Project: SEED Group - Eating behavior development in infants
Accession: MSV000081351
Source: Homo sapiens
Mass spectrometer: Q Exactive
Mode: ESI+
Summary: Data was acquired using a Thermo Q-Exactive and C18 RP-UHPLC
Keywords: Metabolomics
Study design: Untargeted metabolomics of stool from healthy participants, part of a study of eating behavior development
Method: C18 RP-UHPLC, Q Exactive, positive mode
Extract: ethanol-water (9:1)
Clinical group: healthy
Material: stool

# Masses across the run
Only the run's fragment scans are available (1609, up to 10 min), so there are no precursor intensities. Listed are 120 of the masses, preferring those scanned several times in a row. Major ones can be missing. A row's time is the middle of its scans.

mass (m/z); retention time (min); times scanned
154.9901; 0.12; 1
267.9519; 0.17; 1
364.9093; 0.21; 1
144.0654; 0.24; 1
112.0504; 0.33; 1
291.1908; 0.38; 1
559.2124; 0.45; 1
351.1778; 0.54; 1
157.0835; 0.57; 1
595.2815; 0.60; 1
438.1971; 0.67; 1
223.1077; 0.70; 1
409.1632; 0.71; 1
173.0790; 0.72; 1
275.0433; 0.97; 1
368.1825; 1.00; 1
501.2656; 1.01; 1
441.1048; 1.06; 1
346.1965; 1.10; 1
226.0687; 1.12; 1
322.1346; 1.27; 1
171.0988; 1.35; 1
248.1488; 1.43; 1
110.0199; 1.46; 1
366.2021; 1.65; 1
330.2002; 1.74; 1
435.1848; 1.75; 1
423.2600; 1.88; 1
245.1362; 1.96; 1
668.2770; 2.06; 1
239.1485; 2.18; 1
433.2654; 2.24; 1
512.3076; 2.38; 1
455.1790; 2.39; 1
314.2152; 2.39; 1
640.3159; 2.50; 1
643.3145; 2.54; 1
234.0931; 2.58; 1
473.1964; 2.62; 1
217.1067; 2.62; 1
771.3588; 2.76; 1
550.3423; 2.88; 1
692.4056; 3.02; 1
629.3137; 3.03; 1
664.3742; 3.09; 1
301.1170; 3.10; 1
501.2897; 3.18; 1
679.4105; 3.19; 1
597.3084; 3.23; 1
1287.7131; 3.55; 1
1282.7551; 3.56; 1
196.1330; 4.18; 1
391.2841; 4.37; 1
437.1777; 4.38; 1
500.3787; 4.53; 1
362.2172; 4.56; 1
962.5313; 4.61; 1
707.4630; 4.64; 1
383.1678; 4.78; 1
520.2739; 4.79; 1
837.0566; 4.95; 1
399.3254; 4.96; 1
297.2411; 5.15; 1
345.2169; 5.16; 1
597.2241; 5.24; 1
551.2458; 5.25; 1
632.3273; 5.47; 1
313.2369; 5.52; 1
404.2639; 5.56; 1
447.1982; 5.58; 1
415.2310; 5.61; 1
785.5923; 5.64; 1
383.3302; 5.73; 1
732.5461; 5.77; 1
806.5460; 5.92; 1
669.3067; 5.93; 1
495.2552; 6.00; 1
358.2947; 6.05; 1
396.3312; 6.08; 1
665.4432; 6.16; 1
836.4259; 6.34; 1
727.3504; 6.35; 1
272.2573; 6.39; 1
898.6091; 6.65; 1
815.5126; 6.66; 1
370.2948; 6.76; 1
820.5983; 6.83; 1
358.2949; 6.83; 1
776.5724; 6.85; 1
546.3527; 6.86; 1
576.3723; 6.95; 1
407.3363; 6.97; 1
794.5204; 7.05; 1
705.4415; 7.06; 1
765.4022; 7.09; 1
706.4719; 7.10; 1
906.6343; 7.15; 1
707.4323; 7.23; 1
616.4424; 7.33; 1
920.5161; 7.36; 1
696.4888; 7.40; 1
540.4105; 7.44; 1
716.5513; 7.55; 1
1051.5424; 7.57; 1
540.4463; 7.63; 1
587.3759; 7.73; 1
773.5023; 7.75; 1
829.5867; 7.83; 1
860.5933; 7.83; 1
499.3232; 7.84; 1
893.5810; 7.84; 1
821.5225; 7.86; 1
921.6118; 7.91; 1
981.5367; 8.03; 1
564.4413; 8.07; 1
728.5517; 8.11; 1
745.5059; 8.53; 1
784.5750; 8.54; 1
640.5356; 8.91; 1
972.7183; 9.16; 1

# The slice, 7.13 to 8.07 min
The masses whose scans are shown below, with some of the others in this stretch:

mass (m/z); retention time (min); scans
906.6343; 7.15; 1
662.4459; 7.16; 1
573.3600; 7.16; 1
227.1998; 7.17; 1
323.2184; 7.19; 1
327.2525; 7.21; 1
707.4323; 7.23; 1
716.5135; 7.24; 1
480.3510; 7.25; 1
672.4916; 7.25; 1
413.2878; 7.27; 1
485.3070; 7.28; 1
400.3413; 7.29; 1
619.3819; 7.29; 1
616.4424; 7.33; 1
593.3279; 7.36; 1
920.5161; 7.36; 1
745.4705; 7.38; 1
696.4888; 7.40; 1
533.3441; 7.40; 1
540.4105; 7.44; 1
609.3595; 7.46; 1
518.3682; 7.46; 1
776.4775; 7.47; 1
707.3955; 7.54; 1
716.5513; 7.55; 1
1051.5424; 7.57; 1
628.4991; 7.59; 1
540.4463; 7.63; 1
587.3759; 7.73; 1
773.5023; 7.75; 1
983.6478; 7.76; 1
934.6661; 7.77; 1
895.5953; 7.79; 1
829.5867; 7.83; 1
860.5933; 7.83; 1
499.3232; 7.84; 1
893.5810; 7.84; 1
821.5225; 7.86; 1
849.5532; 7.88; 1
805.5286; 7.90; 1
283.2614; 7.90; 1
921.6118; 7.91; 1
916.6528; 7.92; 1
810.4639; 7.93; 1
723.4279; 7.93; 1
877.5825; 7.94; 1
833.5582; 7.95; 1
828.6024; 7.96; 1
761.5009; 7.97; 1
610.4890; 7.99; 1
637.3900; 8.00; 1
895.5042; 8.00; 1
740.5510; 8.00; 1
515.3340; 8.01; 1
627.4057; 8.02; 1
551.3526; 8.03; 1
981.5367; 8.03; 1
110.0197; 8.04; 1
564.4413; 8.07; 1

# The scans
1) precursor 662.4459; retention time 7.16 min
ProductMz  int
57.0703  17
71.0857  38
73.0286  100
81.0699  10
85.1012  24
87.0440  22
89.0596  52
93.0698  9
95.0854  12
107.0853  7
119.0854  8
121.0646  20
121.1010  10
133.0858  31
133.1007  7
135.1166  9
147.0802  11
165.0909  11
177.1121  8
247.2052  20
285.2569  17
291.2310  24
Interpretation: C34H64NO11+; most likely C34H60O11 as [M+NH4]+. No structure assigned.
Annotated peaks:
  m/z 291.2310 C19H31O2+
  m/z 285.2569 C21H33+
  m/z 247.2052 C17H27O+
  m/z 177.1121 C8H17O4+
  m/z 165.0909 C10H13O2+
  m/z 147.0802 C10H11O+
  m/z 135.1166 C10H15+
  m/z 121.1010 C9H13+
  m/z 121.0646 C8H9O+
  m/z 119.0854 C9H11+
  m/z 107.0853 C8H11+
  m/z 95.0854 C7H11+
  m/z 93.0698 C7H9+
  m/z 89.0596 C4H9O2+
  m/z 87.0440 C4H7O2+
  m/z 85.1012 C6H13+
  m/z 81.0699 C6H9+
  m/z 73.0286 C3H5O2+
  m/z 71.0857 C5H11+
  m/z 57.0703 C4H9+

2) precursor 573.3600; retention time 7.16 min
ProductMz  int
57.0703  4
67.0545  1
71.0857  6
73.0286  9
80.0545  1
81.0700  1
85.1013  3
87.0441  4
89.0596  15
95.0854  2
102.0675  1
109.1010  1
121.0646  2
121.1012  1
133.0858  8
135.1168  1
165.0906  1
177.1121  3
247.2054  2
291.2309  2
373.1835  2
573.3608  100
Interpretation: C28H54NaO10+; most likely C28H54O10 as [M+Na]+. No structure assigned.
Annotated peaks:
  m/z 573.3608 C28H54NaO10+ precursor
  m/z 373.1835 C16H30NaO8+
  m/z 291.2309 C19H31O2+
  m/z 247.2054 C17H27O+
  m/z 177.1121 C8H17O4+
  m/z 165.0906 C10H13O2+
  m/z 135.1168 C10H15+
  m/z 121.1012 C9H13+
  m/z 121.0646 C8H9O+
  m/z 109.1010 C8H13+
  m/z 95.0854 C7H11+
  m/z 89.0596 C4H9O2+
  m/z 87.0441 C4H7O2+
  m/z 85.1013 C6H13+
  m/z 81.0700 C6H9+
  m/z 73.0286 C3H5O2+
  m/z 71.0857 C5H11+
  m/z 67.0545 C5H7+
  m/z 57.0703 C4H9+

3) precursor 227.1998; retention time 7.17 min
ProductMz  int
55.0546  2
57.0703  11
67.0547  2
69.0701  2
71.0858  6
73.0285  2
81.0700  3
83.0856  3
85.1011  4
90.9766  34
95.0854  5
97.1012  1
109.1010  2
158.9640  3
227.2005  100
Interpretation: The ion is C14H27O2+.

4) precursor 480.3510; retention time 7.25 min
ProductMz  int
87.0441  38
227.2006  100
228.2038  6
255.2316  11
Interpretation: C24H50NO8+; most likely C24H46O8 as [M+NH4]+. No structure assigned.
Chance of each structure for C24H46O8 [M+NH4]+:
  CCCCCCCCCCCC(=O)OCCOCCOCCOCCOCCOC(C)=O 0.44
  CCCCCCCCCCCC(=O)OCCOCCOCCOCCOCCC(=O)OC 0.15
  CCCCCCCCCCCCCC(=O)OCCOCCOCCOCCOCC(=O)O (in silico) 0.03
  none of these 0.38
Annotated peaks:
  m/z 255.2316 C16H31O2+
  m/z 227.2006 C14H27O2+
  m/z 87.0441 C4H7O2+

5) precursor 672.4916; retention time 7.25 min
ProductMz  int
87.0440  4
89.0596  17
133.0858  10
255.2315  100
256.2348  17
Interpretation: C33H70NO12+; most likely C33H66O12 as [M+NH4]+. No structure assigned.
Chance of each structure for C33H66O12 [M+NH4]+:
  CCCCCCCCCCCCCC(=O)OCCOCCOCCOCCOCC(O)COCCOCCOCCOCCO (in silico) 0.08
  CCCCCCCCCCCCCC(=O)OCCOCCOCCOCCOCCOCC(O)COCCOCCOCCO (in silico) 0.04
  none of these 0.88
Annotated peaks:
  m/z 255.2315 C16H31O2+
  m/z 89.0596 C4H9O2+
  m/z 87.0440 C4H7O2+

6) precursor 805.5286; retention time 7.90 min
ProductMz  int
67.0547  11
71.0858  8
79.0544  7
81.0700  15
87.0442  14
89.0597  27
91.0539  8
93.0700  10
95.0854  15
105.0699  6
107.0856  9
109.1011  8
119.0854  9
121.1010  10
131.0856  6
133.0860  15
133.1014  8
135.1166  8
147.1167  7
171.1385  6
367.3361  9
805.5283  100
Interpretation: Ion formula probably C40H78NaO14+. Another ion of the same compound would help confirm this.
Annotated peaks:
  m/z 805.5283 C40H78NaO14+ precursor
  m/z 367.3361 C27H43+
  m/z 171.1385 C10H19O2+
  m/z 147.1167 C11H15+
  m/z 135.1166 C10H15+
  m/z 131.0856 C10H11+
  m/z 121.1010 C9H13+
  m/z 119.0854 C9H11+
  m/z 109.1011 C8H13+
  m/z 107.0856 C8H11+
  m/z 105.0699 C8H9+
  m/z 95.0854 C7H11+
  m/z 93.0700 C7H9+
  m/z 91.0539 C7H7+
  m/z 89.0597 C4H9O2+
  m/z 87.0442 C4H7O2+
  m/z 81.0700 C6H9+
  m/z 79.0544 C6H7+
  m/z 71.0858 C5H11+
  m/z 67.0547 C5H7+

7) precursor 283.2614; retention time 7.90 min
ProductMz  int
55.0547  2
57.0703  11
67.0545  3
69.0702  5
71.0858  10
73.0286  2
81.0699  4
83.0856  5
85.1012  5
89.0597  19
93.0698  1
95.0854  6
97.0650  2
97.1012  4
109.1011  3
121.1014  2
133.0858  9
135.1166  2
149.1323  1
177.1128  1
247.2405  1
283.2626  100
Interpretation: Tentatively the lipid FA 18:1 (C18H34O2, [M+H]+).
Annotated peaks:
  m/z 283.2626 C18H35O2+ precursor
  m/z 149.1323 C11H17+
  m/z 135.1166 C10H15+
  m/z 121.1014 C9H13+
  m/z 109.1011 C8H13+ loss of C10H22O2
  m/z 97.1012 C7H13+ loss of C11H22O2
  m/z 97.0650 C6H9O+ loss of C12H26O
  m/z 95.0854 C7H11+ loss of C11H24O2
  m/z 93.0698 C7H9+
  m/z 85.1012 C6H13+ loss of C12H22O2
  m/z 83.0856 C6H11+
  m/z 81.0699 C6H9+
  m/z 73.0286 C3H5O2+
  m/z 71.0858 C5H11+
  m/z 69.0702 C5H9+
  m/z 67.0545 C5H7+
  m/z 57.0703 C4H9+
  m/z 55.0547 C4H7+

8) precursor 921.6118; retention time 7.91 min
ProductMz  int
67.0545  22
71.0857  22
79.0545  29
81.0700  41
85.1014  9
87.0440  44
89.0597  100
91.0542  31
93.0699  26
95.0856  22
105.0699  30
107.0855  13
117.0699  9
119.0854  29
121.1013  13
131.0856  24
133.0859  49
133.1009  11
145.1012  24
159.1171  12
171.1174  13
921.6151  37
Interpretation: Tentatively CCCCCCCCC=CCCCCCCCC(=O)OCCOCCOCCOCCOCCOCCOCCOCCOCCOCCOCCOCCOCCOCCO or a related isomer (C46H90O16, [M+Na]+). Another ion of the same compound would help confirm this.
Annotated peaks:
  m/z 921.6151 C46H90NaO16+ precursor
  m/z 171.1174 C13H15+
  m/z 159.1171 C12H15+
  m/z 145.1012 C11H13+
  m/z 131.0856 C10H11+
  m/z 121.1013 C9H13+
  m/z 119.0854 C9H11+
  m/z 117.0699 C9H9+
  m/z 107.0855 C8H11+
  m/z 105.0699 C8H9+
  m/z 95.0856 C7H11+
  m/z 93.0699 C7H9+
  m/z 91.0542 C7H7+
  m/z 89.0597 C4H9O2+
  m/z 87.0440 C4H7O2+
  m/z 85.1014 C6H13+
  m/z 81.0700 C6H9+
  m/z 79.0545 C6H7+
  m/z 71.0857 C5H11+
  m/z 67.0545 C5H7+

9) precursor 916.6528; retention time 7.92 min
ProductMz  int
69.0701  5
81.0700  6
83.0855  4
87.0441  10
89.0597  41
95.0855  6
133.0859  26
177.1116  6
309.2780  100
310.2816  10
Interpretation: Comes out with scan 8, and together they fit one molecule, C46H90O16, as [M+Na]+ there and [M+NH4]+ here. Likely CCCCCCCCC=CCCCCCCCC(=O)OCCOCCOCCOCCOCCOCCOCCOCCOCCOCCOCCOCCOCCOCCO or a close isomer (C46H90O16, [M+NH4]+).
Annotated peaks:
  m/z 309.2780 C20H37O2+
  m/z 177.1116 C8H17O4+
  m/z 95.0855 C7H11+
  m/z 89.0597 C4H9O2+
  m/z 87.0441 C4H7O2+
  m/z 83.0855 C6H11+
  m/z 81.0700 C6H9+
  m/z 69.0701 C5H9+

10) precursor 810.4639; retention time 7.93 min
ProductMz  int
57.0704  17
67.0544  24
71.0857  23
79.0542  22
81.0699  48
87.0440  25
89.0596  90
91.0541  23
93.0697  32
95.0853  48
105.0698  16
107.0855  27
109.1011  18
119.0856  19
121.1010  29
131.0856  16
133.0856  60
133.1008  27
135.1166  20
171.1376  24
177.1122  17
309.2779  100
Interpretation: Low-mass fragments fit 135.1166 C10H15+, 131.0856 C10H11+, 121.1010 C9H13+, 119.0856 C9H11+, 109.1011 C8H13+, 107.0855 C8H11+, 105.0698 C8H9+, 95.0853 C7H11+, 93.0697 C7H9+, 91.0541 C7H7+, 89.0596 C4H9O2+, 87.0440 C4H7O2+, 81.0699 C6H9+, 79.0542 C6H7+, 71.0857 C5H11+, 67.0544 C5H7+, 57.0704 C4H9+. Possible markers: 91.0541 (benzyl or tropylium), 89.0596 (polyethylene glycol unit).

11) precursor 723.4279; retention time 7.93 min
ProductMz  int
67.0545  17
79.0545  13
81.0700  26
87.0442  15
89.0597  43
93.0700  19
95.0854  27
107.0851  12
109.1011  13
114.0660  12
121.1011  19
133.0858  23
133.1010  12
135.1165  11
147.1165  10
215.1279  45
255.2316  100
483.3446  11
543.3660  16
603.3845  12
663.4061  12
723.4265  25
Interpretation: Ion formula probably C39H63O12+. This scan alone may not settle the call.
Annotated peaks:
  m/z 723.4265 C39H63O12+ precursor
  m/z 543.3660 C33H51O6+ loss of C6H12O6
  m/z 483.3446 C31H47O4+
  m/z 255.2316 C16H31O2+
  m/z 215.1279 C11H19O4+
  m/z 147.1165 C11H15+
  m/z 135.1165 C10H15+
  m/z 121.1011 C9H13+
  m/z 109.1011 C8H13+
  m/z 107.0851 C8H11+
  m/z 95.0854 C7H11+
  m/z 93.0700 C7H9+
  m/z 89.0597 C4H9O2+
  m/z 87.0442 C4H7O2+
  m/z 81.0700 C6H9+
  m/z 79.0545 C6H7+
  m/z 67.0545 C5H7+

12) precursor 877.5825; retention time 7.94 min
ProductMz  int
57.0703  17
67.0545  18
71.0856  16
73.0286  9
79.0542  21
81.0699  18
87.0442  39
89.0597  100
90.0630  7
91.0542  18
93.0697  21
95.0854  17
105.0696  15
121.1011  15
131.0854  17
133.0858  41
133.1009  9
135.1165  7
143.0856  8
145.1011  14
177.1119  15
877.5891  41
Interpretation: Low-mass fragments fit 145.1011 C11H13+, 143.0856 C11H11+, 135.1165 C10H15+, 131.0854 C10H11+, 121.1011 C9H13+, 105.0696 C8H9+, 95.0854 C7H11+, 93.0697 C7H9+, 91.0542 C7H7+, 89.0597 C4H9O2+, 87.0442 C4H7O2+, 81.0699 C6H9+, 79.0542 C6H7+, 73.0286 C3H5O2+, 71.0856 C5H11+, 67.0545 C5H7+, 57.0703 C4H9+. Possible markers: 91.0542 (benzyl or tropylium), 89.0597 (polyethylene glycol unit).

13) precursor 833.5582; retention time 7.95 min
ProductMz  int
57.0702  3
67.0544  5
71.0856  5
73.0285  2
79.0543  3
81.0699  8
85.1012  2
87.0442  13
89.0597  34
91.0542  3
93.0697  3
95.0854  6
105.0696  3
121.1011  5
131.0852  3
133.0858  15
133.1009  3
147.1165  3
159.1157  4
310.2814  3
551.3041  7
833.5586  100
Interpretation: Ion formula probably C42H82NaO14+. Another ion of the same compound would help confirm this.
Annotated peaks:
  m/z 833.5586 C42H82NaO14+ precursor
  m/z 147.1165 C11H15+
  m/z 131.0852 C10H11+
  m/z 121.1011 C9H13+
  m/z 105.0696 C8H9+
  m/z 95.0854 C7H11+
  m/z 93.0697 C7H9+
  m/z 91.0542 C7H7+
  m/z 89.0597 C4H9O2+
  m/z 87.0442 C4H7O2+
  m/z 85.1012 C6H13+
  m/z 81.0699 C6H9+
  m/z 79.0543 C6H7+
  m/z 73.0285 C3H5O2+
  m/z 71.0856 C5H11+
  m/z 67.0544 C5H7+
  m/z 57.0702 C4H9+

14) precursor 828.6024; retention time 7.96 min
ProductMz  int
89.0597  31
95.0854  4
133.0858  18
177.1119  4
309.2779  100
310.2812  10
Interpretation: Tentatively CCCCCCCCC=CCCCCCCCC(=O)OCCOCCOCCOCCOCCOCCOCCOCCOCCOCCOCCOCCO or a related isomer (C42H82O14, [M+NH4]+).
Annotated peaks:
  m/z 309.2779 C20H37O2+
  m/z 177.1119 C8H17O4+
  m/z 95.0854 C7H11+
  m/z 89.0597 C4H9O2+

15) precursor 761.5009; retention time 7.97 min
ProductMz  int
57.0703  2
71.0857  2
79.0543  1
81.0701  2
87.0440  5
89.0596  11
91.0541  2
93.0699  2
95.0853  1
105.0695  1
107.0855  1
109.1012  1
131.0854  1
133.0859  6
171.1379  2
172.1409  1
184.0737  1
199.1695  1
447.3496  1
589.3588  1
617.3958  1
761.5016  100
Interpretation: Tentatively CCCCCCCCCCCC(=O)OCCOCCOCCOCCOCCOCCOCCOCCOCCOCCOC(=O)CCCCC or a related isomer (C38H74O13, [M+Na]+). Another ion of the same compound would help confirm this.
Annotated peaks:
  m/z 761.5016 C38H74NaO13+ precursor
  m/z 199.1695 C12H23O2+
  m/z 171.1379 C10H19O2+
  m/z 131.0854 C10H11+
  m/z 109.1012 C8H13+
  m/z 107.0855 C8H11+
  m/z 105.0695 C8H9+
  m/z 95.0853 C7H11+
  m/z 93.0699 C7H9+
  m/z 91.0541 C7H7+
  m/z 89.0596 C4H9O2+
  m/z 87.0440 C4H7O2+
  m/z 81.0701 C6H9+
  m/z 79.0543 C6H7+
  m/z 71.0857 C5H11+
  m/z 57.0703 C4H9+

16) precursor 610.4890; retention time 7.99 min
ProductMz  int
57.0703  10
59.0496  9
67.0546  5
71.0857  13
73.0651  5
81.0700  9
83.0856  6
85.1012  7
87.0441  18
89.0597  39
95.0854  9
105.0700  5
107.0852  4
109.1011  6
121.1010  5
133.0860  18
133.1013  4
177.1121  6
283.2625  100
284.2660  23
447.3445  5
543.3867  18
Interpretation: C32H68NO9+; most likely C32H64O9 as [M+NH4]+. No structure assigned.
Chance of each structure for C32H64O9 [M+NH4]+:
  CCCCCCCCCCCCCCCC(=O)OCCOCCOCCOCCOCCOCCOCCOCC 0.49
  CCCCCCCCCCCCCCCCCC(=O)OCCOCCOCCOCCOCCOCCOCCO 0.08
  none of these 0.43
Annotated peaks:
  m/z 283.2625 C18H35O2+
  m/z 121.1010 C9H13+
  m/z 109.1011 C8H13+
  m/z 107.0852 C8H11+
  m/z 105.0700 C8H9+
  m/z 95.0854 C7H11+
  m/z 87.0441 C4H7O2+
  m/z 85.1012 C6H13+
  m/z 83.0856 C6H11+
  m/z 81.0700 C6H9+
  m/z 73.0651 C4H9O+
  m/z 71.0857 C5H11+
  m/z 67.0546 C5H7+
  m/z 59.0496 C3H7O+
  m/z 57.0703 C4H9+

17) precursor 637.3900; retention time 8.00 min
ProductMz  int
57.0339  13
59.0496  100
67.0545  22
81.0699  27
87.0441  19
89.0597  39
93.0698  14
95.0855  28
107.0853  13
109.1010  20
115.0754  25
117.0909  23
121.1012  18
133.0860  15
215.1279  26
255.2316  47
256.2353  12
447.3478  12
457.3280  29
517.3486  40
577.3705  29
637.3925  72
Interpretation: Ion formula probably C33H58NaO10+. This spectrum alone may not be enough to confirm it.
Annotated peaks:
  m/z 637.3925 C33H58NaO10+ precursor
  m/z 577.3705 C31H54NaO8+ loss of C2H4O2
  m/z 517.3486 C29H50NaO6+ loss of C4H8O4
  m/z 457.3280 C27H46NaO4+ loss of C6H12O6
  m/z 447.3478 C28H47O4+ loss of C5H11NaO6
  m/z 255.2316 C16H31O2+
  m/z 215.1279 C11H19O4+
  m/z 121.1012 C9H13+
  m/z 117.0909 C6H13O2+
  m/z 115.0754 C6H11O2+
  m/z 109.1010 C8H13+
  m/z 107.0853 C8H11+
  m/z 95.0855 C7H11+
  m/z 93.0698 C7H9+
  m/z 89.0597 C4H9O2+
  m/z 87.0441 C4H7O2+
  m/z 81.0699 C6H9+
  m/z 67.0545 C5H7+
  m/z 59.0496 C3H7O+
  m/z 57.0339 C3H5O+

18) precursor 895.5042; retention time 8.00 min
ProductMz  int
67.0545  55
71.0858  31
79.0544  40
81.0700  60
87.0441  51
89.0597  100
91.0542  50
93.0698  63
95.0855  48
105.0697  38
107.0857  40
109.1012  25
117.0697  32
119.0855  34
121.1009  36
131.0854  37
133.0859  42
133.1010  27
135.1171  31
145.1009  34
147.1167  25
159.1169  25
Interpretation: Low-mass fragments fit 159.1169 C12H15+, 147.1167 C11H15+, 145.1009 C11H13+, 135.1171 C10H15+, 131.0854 C10H11+, 121.1009 C9H13+, 119.0855 C9H11+, 117.0697 C9H9+, 109.1012 C8H13+, 107.0857 C8H11+, 105.0697 C8H9+, 95.0855 C7H11+, 93.0698 C7H9+, 91.0542 C7H7+, 89.0597 C4H9O2+, 87.0441 C4H7O2+, 81.0700 C6H9+, 79.0544 C6H7+, 71.0858 C5H11+, 67.0545 C5H7+. Possible markers: 91.0542 (benzyl or tropylium), 89.0597 (polyethylene glycol unit).

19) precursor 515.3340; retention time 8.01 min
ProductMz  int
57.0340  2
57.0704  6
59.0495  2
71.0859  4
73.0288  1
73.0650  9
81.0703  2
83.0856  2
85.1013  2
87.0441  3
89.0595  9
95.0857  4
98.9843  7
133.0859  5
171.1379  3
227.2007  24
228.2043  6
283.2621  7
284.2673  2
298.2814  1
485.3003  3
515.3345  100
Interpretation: Low-mass fragments fit 171.1379 C10H19O2+, 95.0857 C7H11+, 89.0595 C4H9O2+, 87.0441 C4H7O2+, 85.1013 C6H13+, 83.0856 C6H11+, 81.0703 C6H9+, 73.0650 C4H9O+, 73.0288 C3H5O2+, 71.0859 C5H11+, 59.0495 C3H7O+, 57.0704 C4H9+, 57.0340 C3H5O+. Possible markers: 89.0595 (polyethylene glycol unit). Formula candidates: C29H48NaO6+, score 0.17.

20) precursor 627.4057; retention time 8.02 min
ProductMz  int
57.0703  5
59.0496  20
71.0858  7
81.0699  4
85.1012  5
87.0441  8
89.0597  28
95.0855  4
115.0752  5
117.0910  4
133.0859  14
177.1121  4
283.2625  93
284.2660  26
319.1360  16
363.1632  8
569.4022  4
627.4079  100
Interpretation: Ion formula probably C32H60NaO10+.
Chance of each structure for C32H60O10 [M+Na]+:
  Tween 80, CCCCCCCCC=CCCCCCCCC(=O)OCCOCC(OCCO)C1OCC(OCCO)C1OCCO 0.14
  CCCCCCCCC=CCCCCCCCC(=O)OCCOCCOCCOCCOCCOCCOCC(=O)O (in silico) 0.03
  none of these 0.83
Annotated peaks:
  m/z 627.4079 C32H60NaO10+ precursor
  m/z 319.1360 C12H24NaO8+
  m/z 283.2625 C18H35O2+
  m/z 177.1121 C8H17O4+
  m/z 117.0910 C6H13O2+
  m/z 115.0752 C6H11O2+
  m/z 95.0855 C7H11+
  m/z 89.0597 C4H9O2+
  m/z 87.0441 C4H7O2+
  m/z 85.1012 C6H13+
  m/z 81.0699 C6H9+
  m/z 71.0858 C5H11+
  m/z 59.0496 C3H7O+
  m/z 57.0703 C4H9+

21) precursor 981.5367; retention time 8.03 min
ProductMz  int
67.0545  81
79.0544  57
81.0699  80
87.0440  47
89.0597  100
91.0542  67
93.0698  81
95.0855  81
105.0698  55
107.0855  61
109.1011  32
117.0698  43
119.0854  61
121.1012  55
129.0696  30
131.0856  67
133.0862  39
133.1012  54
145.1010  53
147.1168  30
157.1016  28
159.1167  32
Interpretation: Low-mass fragments fit 159.1167 C12H15+, 157.1016 C12H13+, 147.1168 C11H15+, 145.1010 C11H13+, 131.0856 C10H11+, 129.0696 C10H9+, 121.1012 C9H13+, 119.0854 C9H11+, 117.0698 C9H9+, 109.1011 C8H13+, 107.0855 C8H11+, 105.0698 C8H9+, 95.0855 C7H11+, 93.0698 C7H9+, 91.0542 C7H7+, 89.0597 C4H9O2+, 87.0440 C4H7O2+, 81.0699 C6H9+, 79.0544 C6H7+, 67.0545 C5H7+. Possible markers: 91.0542 (benzyl or tropylium), 89.0597 (polyethylene glycol unit).

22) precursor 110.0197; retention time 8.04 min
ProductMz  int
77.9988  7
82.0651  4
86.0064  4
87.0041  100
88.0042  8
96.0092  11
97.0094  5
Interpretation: Reads as inorganic or metal-containing ion. This scan alone may not settle the call.

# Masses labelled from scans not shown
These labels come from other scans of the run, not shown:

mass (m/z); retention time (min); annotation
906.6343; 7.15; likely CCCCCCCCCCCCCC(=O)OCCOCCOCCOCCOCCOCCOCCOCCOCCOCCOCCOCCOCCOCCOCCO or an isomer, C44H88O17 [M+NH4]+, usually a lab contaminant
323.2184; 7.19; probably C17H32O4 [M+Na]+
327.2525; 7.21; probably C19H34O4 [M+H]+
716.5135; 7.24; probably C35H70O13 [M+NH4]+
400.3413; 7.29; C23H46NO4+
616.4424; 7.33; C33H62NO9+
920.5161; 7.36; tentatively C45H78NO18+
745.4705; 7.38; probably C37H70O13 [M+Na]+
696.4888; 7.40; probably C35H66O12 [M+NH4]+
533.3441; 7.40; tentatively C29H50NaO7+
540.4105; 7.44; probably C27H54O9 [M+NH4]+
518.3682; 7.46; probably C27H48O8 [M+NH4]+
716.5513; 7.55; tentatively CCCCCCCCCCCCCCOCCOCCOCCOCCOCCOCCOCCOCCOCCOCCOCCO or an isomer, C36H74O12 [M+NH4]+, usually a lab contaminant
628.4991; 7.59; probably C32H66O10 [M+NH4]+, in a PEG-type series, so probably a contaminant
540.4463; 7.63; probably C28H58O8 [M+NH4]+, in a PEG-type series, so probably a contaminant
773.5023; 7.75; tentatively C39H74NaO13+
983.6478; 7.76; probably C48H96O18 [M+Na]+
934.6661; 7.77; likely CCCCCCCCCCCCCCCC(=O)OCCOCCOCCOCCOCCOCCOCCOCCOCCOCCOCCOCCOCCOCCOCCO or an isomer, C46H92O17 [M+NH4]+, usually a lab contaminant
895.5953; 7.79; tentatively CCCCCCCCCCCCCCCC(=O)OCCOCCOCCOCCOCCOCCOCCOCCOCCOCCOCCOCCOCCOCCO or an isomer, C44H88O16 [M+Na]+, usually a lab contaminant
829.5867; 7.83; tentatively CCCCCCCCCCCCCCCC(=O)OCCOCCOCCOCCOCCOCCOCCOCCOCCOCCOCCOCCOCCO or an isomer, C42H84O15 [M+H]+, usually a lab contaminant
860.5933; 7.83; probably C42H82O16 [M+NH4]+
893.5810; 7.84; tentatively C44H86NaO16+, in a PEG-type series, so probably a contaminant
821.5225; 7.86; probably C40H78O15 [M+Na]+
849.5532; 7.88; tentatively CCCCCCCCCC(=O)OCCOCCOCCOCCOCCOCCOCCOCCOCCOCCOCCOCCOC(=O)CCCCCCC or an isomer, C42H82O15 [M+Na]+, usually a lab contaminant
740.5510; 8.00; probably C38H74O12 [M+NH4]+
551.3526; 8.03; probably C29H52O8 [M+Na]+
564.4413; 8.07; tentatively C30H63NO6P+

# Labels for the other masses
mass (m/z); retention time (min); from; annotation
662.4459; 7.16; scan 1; probably C34H60O11 [M+NH4]+, in a PEG-type series, so probably a contaminant
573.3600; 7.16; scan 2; probably C28H54O10 [M+Na]+, in a PEG-type series, so probably a contaminant
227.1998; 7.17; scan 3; probably C14H27O2+
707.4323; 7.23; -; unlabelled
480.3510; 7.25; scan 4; probably C24H46O8 [M+NH4]+
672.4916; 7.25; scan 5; probably C33H66O12 [M+NH4]+
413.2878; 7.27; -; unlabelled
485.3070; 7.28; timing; probably [M+Na]+ of the molecule that gives 480.3510 (C24H46O8)
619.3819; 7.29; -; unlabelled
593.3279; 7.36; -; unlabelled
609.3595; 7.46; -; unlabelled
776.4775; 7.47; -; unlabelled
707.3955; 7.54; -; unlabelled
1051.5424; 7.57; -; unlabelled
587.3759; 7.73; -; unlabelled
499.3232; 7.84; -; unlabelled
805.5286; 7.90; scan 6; tentatively C40H78NaO14+, in a PEG-type series, so probably a contaminant
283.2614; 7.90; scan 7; tentatively FA 18:1, C18H34O2 [M+H]+
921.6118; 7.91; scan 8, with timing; probably [M+Na]+ of the molecule that gives 916.6528 (C46H90O16), usually a lab contaminant
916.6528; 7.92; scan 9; likely CCCCCCCCC=CCCCCCCCC(=O)OCCOCCOCCOCCOCCOCCOCCOCCOCCOCCOCCOCCOCCOCCO or an isomer, C46H90O16 [M+NH4]+, usually a lab contaminant
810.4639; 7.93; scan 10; unlabelled
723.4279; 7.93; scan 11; tentatively C39H63O12+
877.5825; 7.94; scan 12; unlabelled
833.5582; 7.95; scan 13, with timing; probably [M+Na]+ of the molecule that gives 828.6024 (C42H82O14), usually a lab contaminant
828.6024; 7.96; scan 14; tentatively CCCCCCCCC=CCCCCCCCC(=O)OCCOCCOCCOCCOCCOCCOCCOCCOCCOCCOCCOCCO or an isomer, C42H82O14 [M+NH4]+, usually a lab contaminant
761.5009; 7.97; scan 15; tentatively CCCCCCCCCCCC(=O)OCCOCCOCCOCCOCCOCCOCCOCCOCCOCCOC(=O)CCCCC or an isomer, C38H74O13 [M+Na]+, usually a lab contaminant
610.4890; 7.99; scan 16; probably C32H64O9 [M+NH4]+
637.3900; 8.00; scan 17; tentatively C33H58NaO10+
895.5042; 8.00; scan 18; unlabelled
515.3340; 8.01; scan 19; unlabelled
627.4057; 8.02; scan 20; tentatively C32H60NaO10+
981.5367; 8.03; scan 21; unlabelled
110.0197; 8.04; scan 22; probably an inorganic or metal-containing ion

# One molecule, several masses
- At 7.25 min, 2 masses probably come from one molecule, C24H46O8: 480.3510 [M+NH4]+ and 485.3070 [M+Na]+.
- At 7.92 min, 2 masses probably come from one molecule, likely CCCCCCCCC=CCCCCCCCC(=O)OCCOCCOCCOCCOCCOCCOCCOCCOCCOCCOCCOCCOCCOCCO or an isomer (C46H90O16), usually a lab contaminant: 916.6528 [M+NH4]+ and 921.6118 [M+Na]+.
- At 7.96 min, 2 masses probably come from one molecule, tentatively CCCCCCCCC=CCCCCCCCC(=O)OCCOCCOCCOCCOCCOCCOCCOCCOCCOCCOCCOCCO or an isomer (C42H82O14), usually a lab contaminant: 828.6024 [M+NH4]+ and 833.5582 [M+Na]+.